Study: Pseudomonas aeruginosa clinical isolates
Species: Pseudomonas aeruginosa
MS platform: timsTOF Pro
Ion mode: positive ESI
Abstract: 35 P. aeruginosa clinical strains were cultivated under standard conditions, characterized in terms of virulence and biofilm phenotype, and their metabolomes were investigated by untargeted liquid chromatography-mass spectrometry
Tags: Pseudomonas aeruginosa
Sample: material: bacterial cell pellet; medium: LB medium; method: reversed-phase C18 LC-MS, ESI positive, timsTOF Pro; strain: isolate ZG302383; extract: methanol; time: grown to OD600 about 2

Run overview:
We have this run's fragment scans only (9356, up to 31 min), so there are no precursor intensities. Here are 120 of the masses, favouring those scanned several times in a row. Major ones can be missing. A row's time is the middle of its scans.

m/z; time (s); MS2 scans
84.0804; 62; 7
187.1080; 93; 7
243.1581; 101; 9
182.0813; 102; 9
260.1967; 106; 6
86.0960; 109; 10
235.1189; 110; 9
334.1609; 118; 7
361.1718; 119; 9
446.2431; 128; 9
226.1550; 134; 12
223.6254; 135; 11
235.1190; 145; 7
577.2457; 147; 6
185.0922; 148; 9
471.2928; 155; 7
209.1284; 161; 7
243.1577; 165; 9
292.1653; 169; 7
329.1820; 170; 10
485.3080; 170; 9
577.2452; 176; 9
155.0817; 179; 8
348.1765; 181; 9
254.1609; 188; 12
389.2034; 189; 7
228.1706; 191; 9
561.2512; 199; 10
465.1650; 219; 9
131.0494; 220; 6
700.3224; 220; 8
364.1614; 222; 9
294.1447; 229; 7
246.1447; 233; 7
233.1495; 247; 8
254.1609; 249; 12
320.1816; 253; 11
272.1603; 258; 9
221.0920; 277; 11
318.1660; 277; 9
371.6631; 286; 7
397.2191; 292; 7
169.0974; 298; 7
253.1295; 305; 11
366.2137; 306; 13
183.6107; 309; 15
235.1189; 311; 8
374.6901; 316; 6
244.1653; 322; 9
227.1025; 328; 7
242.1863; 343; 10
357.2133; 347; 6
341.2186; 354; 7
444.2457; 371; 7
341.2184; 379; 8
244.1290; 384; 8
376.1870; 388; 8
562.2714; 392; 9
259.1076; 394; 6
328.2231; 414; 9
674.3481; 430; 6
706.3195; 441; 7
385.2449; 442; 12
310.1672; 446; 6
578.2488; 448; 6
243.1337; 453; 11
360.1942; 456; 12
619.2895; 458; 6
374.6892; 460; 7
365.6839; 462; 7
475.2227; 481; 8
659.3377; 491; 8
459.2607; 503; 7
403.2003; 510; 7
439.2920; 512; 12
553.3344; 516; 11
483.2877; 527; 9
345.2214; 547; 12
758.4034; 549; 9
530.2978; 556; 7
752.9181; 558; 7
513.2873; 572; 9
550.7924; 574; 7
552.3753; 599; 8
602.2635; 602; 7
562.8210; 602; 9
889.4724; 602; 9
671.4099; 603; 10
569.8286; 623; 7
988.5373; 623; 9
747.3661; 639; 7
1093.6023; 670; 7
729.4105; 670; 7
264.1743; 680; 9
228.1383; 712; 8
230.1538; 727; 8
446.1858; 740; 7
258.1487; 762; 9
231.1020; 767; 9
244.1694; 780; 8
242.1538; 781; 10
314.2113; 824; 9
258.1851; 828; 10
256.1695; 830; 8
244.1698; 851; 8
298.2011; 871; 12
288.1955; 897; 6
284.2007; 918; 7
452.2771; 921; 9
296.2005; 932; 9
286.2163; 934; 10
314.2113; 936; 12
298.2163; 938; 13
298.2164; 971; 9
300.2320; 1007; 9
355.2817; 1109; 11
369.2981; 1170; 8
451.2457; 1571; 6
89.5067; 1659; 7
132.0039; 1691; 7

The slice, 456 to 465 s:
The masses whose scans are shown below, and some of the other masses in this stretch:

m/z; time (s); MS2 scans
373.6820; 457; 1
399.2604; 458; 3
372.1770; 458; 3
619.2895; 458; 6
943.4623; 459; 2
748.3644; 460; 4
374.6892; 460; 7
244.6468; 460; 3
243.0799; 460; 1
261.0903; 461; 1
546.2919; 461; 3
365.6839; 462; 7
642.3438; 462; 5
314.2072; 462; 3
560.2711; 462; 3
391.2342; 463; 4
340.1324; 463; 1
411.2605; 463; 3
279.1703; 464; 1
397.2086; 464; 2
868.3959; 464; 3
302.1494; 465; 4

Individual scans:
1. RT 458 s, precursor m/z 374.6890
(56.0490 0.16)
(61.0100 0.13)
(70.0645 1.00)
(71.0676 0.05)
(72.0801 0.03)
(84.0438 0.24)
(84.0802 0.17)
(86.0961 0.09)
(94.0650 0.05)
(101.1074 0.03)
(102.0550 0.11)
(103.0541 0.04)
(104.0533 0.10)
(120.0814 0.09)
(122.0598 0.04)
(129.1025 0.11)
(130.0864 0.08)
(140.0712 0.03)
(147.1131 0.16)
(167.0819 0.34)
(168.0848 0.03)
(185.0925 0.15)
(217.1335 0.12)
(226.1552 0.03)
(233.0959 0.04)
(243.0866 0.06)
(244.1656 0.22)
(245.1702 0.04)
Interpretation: Fragments with one fitting formula: 167.0819 C8H11N2O2+, 147.1131 C6H15N2O2+, 84.0802 C5H10N+, 70.0645 C4H8N+, 56.0490 C3H6N+. Formula: undetermined. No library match.

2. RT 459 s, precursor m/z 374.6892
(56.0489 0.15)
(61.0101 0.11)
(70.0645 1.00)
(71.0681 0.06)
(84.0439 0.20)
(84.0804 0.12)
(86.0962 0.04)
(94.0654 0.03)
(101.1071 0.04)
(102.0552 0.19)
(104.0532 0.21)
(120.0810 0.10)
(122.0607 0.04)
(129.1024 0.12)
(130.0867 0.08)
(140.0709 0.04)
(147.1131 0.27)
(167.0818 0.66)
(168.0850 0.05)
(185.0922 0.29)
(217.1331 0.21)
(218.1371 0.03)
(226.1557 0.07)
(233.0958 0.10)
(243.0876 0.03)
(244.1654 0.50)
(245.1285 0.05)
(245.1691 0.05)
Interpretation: Fragments with one fitting formula: 167.0818 C8H11N2O2+, 147.1131 C6H15N2O2+, 102.0552 C4H8NO2+, 84.0439 C4H6NO+, 70.0645 C4H8N+. Formula: undetermined. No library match.

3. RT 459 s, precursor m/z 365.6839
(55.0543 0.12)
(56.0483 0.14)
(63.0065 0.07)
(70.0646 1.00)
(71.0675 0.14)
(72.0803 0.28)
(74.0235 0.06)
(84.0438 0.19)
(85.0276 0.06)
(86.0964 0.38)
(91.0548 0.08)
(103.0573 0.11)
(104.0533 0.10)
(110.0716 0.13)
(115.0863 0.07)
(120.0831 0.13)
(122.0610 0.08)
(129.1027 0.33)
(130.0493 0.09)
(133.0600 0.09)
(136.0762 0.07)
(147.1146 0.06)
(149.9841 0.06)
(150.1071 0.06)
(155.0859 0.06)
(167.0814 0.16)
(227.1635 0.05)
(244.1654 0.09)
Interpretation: Fragments with one fitting formula: 129.1027 C6H13N2O+, 86.0964 C5H12N+, 84.0438 C4H6NO+, 72.0803 C4H10N+, 70.0646 C4H8N+. Formula: undetermined. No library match.

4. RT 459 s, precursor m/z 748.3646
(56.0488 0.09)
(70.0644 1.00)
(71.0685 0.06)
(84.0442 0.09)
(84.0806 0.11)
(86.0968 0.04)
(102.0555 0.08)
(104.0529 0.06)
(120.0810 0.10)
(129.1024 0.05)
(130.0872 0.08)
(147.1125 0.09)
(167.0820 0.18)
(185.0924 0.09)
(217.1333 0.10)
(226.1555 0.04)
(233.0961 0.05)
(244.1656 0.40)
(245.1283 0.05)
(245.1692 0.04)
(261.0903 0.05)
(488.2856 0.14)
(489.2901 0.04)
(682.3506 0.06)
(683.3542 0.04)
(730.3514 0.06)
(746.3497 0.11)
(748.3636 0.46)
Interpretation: [M+H]+ of C35H53N7O9S; probably CSCCC(NC(=O)C(N)CCC(=O)O)C(=O)N1CCCC1C(=O)NC(Cc1ccccc1)C(=O)N1CCCC1C(=O)NC(CCCCN)C(=O)O or a near isomer. Likely class: Polypeptides.

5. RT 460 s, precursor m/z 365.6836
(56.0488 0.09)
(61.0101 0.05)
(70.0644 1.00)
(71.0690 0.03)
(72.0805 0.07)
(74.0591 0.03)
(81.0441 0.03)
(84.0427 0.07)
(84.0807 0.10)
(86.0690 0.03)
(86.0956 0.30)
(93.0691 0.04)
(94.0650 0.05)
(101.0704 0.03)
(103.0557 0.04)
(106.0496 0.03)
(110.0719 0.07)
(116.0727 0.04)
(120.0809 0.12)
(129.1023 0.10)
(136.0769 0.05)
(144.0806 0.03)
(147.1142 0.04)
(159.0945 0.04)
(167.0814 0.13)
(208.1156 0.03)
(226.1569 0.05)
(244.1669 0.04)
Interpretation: Fragments with one fitting formula: 129.1023 C6H13N2O+, 120.0809 C8H10N+, 84.0807 C5H10N+, 72.0805 C4H10N+. Formula: undetermined. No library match.

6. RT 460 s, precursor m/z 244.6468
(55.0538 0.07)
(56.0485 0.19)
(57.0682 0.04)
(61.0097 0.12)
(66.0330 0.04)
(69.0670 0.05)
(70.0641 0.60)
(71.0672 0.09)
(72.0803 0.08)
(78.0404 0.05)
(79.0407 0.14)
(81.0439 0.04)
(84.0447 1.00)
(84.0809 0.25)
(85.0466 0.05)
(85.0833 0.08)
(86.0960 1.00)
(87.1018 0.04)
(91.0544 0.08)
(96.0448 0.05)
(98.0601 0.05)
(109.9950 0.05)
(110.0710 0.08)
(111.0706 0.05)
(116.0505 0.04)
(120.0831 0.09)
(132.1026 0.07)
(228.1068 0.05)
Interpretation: Formula: undetermined. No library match.

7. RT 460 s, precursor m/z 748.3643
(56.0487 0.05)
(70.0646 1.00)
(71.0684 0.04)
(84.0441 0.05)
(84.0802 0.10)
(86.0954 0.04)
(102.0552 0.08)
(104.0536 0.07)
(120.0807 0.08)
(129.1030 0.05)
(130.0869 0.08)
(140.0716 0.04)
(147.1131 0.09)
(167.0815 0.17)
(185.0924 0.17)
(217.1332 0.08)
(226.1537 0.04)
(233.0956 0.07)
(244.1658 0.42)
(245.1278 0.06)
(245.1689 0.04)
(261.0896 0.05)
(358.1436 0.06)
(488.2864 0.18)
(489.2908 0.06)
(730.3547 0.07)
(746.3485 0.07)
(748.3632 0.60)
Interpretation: Fragments with one fitting formula: 147.1131 C6H15N2O2+, 130.0869 C6H12NO2+, 120.0807 C8H10N+, 84.0802 C5H10N+, 70.0646 C4H8N+. Ranked ion formulas (unconfirmed): C37H54N3O13+ 0.38. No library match.

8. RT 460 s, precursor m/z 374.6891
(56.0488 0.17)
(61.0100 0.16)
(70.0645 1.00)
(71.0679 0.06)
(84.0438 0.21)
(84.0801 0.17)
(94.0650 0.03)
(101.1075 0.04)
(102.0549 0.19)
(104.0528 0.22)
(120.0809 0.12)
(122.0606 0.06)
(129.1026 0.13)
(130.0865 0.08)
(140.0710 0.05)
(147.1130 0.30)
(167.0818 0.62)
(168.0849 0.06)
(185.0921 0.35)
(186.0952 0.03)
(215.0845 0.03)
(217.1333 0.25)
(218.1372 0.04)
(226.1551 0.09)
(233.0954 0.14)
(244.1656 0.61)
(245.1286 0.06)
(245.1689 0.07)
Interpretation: Fragments with one fitting formula: 167.0818 C8H11N2O2+, 147.1130 C6H15N2O2+, 102.0549 C4H8NO2+, 84.0438 C4H6NO+, 56.0488 C3H6N+. Formula: undetermined. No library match.

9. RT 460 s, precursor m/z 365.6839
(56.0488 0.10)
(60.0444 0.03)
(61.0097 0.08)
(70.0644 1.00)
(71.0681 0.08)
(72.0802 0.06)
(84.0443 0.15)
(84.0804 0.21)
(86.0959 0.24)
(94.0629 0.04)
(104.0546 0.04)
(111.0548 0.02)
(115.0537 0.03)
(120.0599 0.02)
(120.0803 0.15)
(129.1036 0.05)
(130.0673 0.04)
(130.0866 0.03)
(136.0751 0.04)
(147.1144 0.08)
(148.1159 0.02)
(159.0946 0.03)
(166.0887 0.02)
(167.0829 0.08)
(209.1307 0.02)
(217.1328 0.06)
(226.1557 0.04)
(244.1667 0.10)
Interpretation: Fragments with one fitting formula: 120.0803 C8H10N+, 86.0959 C5H12N+, 84.0804 C5H10N+, 84.0443 C4H6NO+, 72.0802 C4H10N+. Formula: undetermined. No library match.

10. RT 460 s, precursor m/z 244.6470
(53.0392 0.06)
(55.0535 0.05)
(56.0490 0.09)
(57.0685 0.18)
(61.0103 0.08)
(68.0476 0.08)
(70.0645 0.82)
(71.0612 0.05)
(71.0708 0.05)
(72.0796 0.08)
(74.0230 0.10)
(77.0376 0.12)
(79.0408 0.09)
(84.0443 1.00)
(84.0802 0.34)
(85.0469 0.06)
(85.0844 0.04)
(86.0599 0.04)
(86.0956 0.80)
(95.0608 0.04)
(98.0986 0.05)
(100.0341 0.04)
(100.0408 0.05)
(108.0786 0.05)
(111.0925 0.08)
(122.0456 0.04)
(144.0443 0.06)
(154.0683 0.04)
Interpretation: Formula: undetermined. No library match.

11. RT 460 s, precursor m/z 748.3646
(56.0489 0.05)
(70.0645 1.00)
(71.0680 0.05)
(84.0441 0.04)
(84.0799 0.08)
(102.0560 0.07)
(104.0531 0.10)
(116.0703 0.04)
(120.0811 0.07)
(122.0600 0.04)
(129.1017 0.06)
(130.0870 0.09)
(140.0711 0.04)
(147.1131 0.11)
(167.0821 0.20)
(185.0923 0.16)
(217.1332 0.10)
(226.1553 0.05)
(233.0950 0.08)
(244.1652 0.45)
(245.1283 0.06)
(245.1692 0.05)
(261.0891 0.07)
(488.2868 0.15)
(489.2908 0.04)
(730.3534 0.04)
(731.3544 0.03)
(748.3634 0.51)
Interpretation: Fragments with one fitting formula: 167.0821 C8H11N2O2+, 147.1131 C6H15N2O2+, 130.0870 C6H12NO2+, 120.0811 C8H10N+. Formula: undetermined. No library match.

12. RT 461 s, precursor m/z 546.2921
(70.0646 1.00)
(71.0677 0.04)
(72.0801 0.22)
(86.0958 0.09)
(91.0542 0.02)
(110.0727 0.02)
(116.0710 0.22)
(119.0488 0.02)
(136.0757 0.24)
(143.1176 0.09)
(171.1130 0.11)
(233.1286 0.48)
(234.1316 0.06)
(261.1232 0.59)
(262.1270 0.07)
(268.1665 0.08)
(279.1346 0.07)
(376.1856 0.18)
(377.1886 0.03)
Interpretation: Tentatively CC(N)C(=O)NC(C(=O)N1CCCC1C(=O)NC(Cc1ccc(O)cc1)C(=O)N1CCCC1C(=O)O)C(C)C or a related isomer (C27H39N5O7, [M+H]+). Likely class: Polypeptides.

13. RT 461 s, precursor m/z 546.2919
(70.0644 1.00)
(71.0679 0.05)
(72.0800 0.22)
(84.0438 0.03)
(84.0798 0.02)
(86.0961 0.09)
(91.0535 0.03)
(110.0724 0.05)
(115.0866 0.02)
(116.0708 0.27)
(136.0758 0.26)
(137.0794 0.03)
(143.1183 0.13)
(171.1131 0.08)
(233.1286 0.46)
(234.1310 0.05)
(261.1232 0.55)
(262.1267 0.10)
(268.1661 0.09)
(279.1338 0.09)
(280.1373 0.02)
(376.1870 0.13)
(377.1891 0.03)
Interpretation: Tentatively CC(N)C(=O)NC(C(=O)N1CCCC1C(=O)NC(Cc1ccc(O)cc1)C(=O)N1CCCC1C(=O)O)C(C)C or a related isomer (C27H39N5O7, [M+H]+). Likely class: Polypeptides.

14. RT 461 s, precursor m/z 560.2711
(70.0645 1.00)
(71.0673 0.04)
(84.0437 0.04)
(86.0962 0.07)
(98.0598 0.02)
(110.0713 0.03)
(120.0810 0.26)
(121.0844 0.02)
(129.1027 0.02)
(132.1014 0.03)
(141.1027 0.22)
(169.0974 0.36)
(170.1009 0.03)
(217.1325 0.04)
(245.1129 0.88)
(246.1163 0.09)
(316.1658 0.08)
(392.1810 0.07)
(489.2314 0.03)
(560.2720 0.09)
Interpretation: [M+H]+ of C27H37N5O8; probably CC(N)C(=O)N1CCCC1C(=O)NC(Cc1ccccc1)C(=O)N1CCCC1C(=O)NC(CCC(=O)O)C(=O)O or a near isomer. Likely class: Polypeptides.

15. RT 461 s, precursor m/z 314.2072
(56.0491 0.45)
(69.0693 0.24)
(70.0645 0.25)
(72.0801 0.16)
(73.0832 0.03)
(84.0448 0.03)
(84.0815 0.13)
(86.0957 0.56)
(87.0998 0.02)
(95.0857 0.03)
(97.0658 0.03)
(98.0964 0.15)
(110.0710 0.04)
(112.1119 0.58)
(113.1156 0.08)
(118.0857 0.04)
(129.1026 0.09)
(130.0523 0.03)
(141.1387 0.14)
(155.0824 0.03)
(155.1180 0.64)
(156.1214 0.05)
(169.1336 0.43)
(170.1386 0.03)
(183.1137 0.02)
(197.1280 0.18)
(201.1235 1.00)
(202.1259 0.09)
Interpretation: C15H28N3O4+; most likely C15H27N3O4 as [M+H]+. No structure assigned.

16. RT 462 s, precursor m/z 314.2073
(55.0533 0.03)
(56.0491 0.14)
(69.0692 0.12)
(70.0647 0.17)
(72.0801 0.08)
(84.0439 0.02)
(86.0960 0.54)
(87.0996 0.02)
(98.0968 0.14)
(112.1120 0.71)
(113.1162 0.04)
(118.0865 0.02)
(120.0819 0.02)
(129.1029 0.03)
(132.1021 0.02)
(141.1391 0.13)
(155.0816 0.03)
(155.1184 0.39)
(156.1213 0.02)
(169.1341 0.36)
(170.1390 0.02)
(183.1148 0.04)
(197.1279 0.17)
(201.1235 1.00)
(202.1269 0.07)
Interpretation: C15H28N3O4+; most likely C15H27N3O4 as [M+H]+. No structure assigned. Likely class: Carboxylic acids and derivatives.

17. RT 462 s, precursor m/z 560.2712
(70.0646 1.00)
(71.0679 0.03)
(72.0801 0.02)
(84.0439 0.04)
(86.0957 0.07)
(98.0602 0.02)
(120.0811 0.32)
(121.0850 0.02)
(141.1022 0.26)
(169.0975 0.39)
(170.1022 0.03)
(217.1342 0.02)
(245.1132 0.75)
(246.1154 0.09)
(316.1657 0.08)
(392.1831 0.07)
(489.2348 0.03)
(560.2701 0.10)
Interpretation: [M+H]+ of C27H37N5O8; probably CC(N)C(=O)N1CCCC1C(=O)NC(Cc1ccccc1)C(=O)N1CCCC1C(=O)NC(CCC(=O)O)C(=O)O or a near isomer.

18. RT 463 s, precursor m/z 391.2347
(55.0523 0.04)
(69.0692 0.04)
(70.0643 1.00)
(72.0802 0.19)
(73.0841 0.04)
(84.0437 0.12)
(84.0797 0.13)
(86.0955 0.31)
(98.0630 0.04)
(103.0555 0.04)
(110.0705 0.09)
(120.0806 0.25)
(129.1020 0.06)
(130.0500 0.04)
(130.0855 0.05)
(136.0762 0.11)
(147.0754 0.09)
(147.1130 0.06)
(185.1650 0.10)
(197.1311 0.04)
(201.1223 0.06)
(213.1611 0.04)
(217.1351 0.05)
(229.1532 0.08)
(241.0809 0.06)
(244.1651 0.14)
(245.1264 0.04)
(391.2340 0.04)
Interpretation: Fragments with one fitting formula: 147.1130 C6H15N2O2+, 136.0762 C8H10NO+, 120.0806 C8H10N+, 72.0802 C4H10N+. Formula: undetermined. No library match.

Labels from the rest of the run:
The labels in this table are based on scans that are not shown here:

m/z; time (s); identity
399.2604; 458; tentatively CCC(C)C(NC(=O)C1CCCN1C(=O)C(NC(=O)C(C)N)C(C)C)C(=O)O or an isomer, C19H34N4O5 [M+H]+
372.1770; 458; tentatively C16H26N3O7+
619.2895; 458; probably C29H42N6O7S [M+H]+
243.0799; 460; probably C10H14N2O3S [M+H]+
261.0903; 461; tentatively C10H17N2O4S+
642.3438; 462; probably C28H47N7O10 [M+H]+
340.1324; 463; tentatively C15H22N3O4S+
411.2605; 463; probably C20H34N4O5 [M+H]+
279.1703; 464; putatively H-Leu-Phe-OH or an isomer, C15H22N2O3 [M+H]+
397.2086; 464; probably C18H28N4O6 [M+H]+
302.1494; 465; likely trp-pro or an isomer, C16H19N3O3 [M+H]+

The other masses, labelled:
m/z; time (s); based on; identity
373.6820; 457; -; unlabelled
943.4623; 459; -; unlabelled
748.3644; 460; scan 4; likely CSCCC(NC(=O)C(N)CCC(=O)O)C(=O)N1CCCC1C(=O)NC(Cc1ccccc1)C(=O)N1CCCC1C(=O)NC(CCCCN)C(=O)O or an isomer, C35H53N7O9S [M+H]+
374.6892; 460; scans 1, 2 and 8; unlabelled
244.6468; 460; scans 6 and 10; unlabelled
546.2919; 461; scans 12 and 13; tentatively CC(N)C(=O)NC(C(=O)N1CCCC1C(=O)NC(Cc1ccc(O)cc1)C(=O)N1CCCC1C(=O)O)C(C)C or an isomer, C27H39N5O7 [M+H]+
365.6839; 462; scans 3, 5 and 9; unlabelled
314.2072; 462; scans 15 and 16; probably C15H27N3O4 [M+H]+
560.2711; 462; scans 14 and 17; likely CC(N)C(=O)N1CCCC1C(=O)NC(Cc1ccccc1)C(=O)N1CCCC1C(=O)NC(CCC(=O)O)C(=O)O or an isomer, C27H37N5O8 [M+H]+
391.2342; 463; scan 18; unlabelled
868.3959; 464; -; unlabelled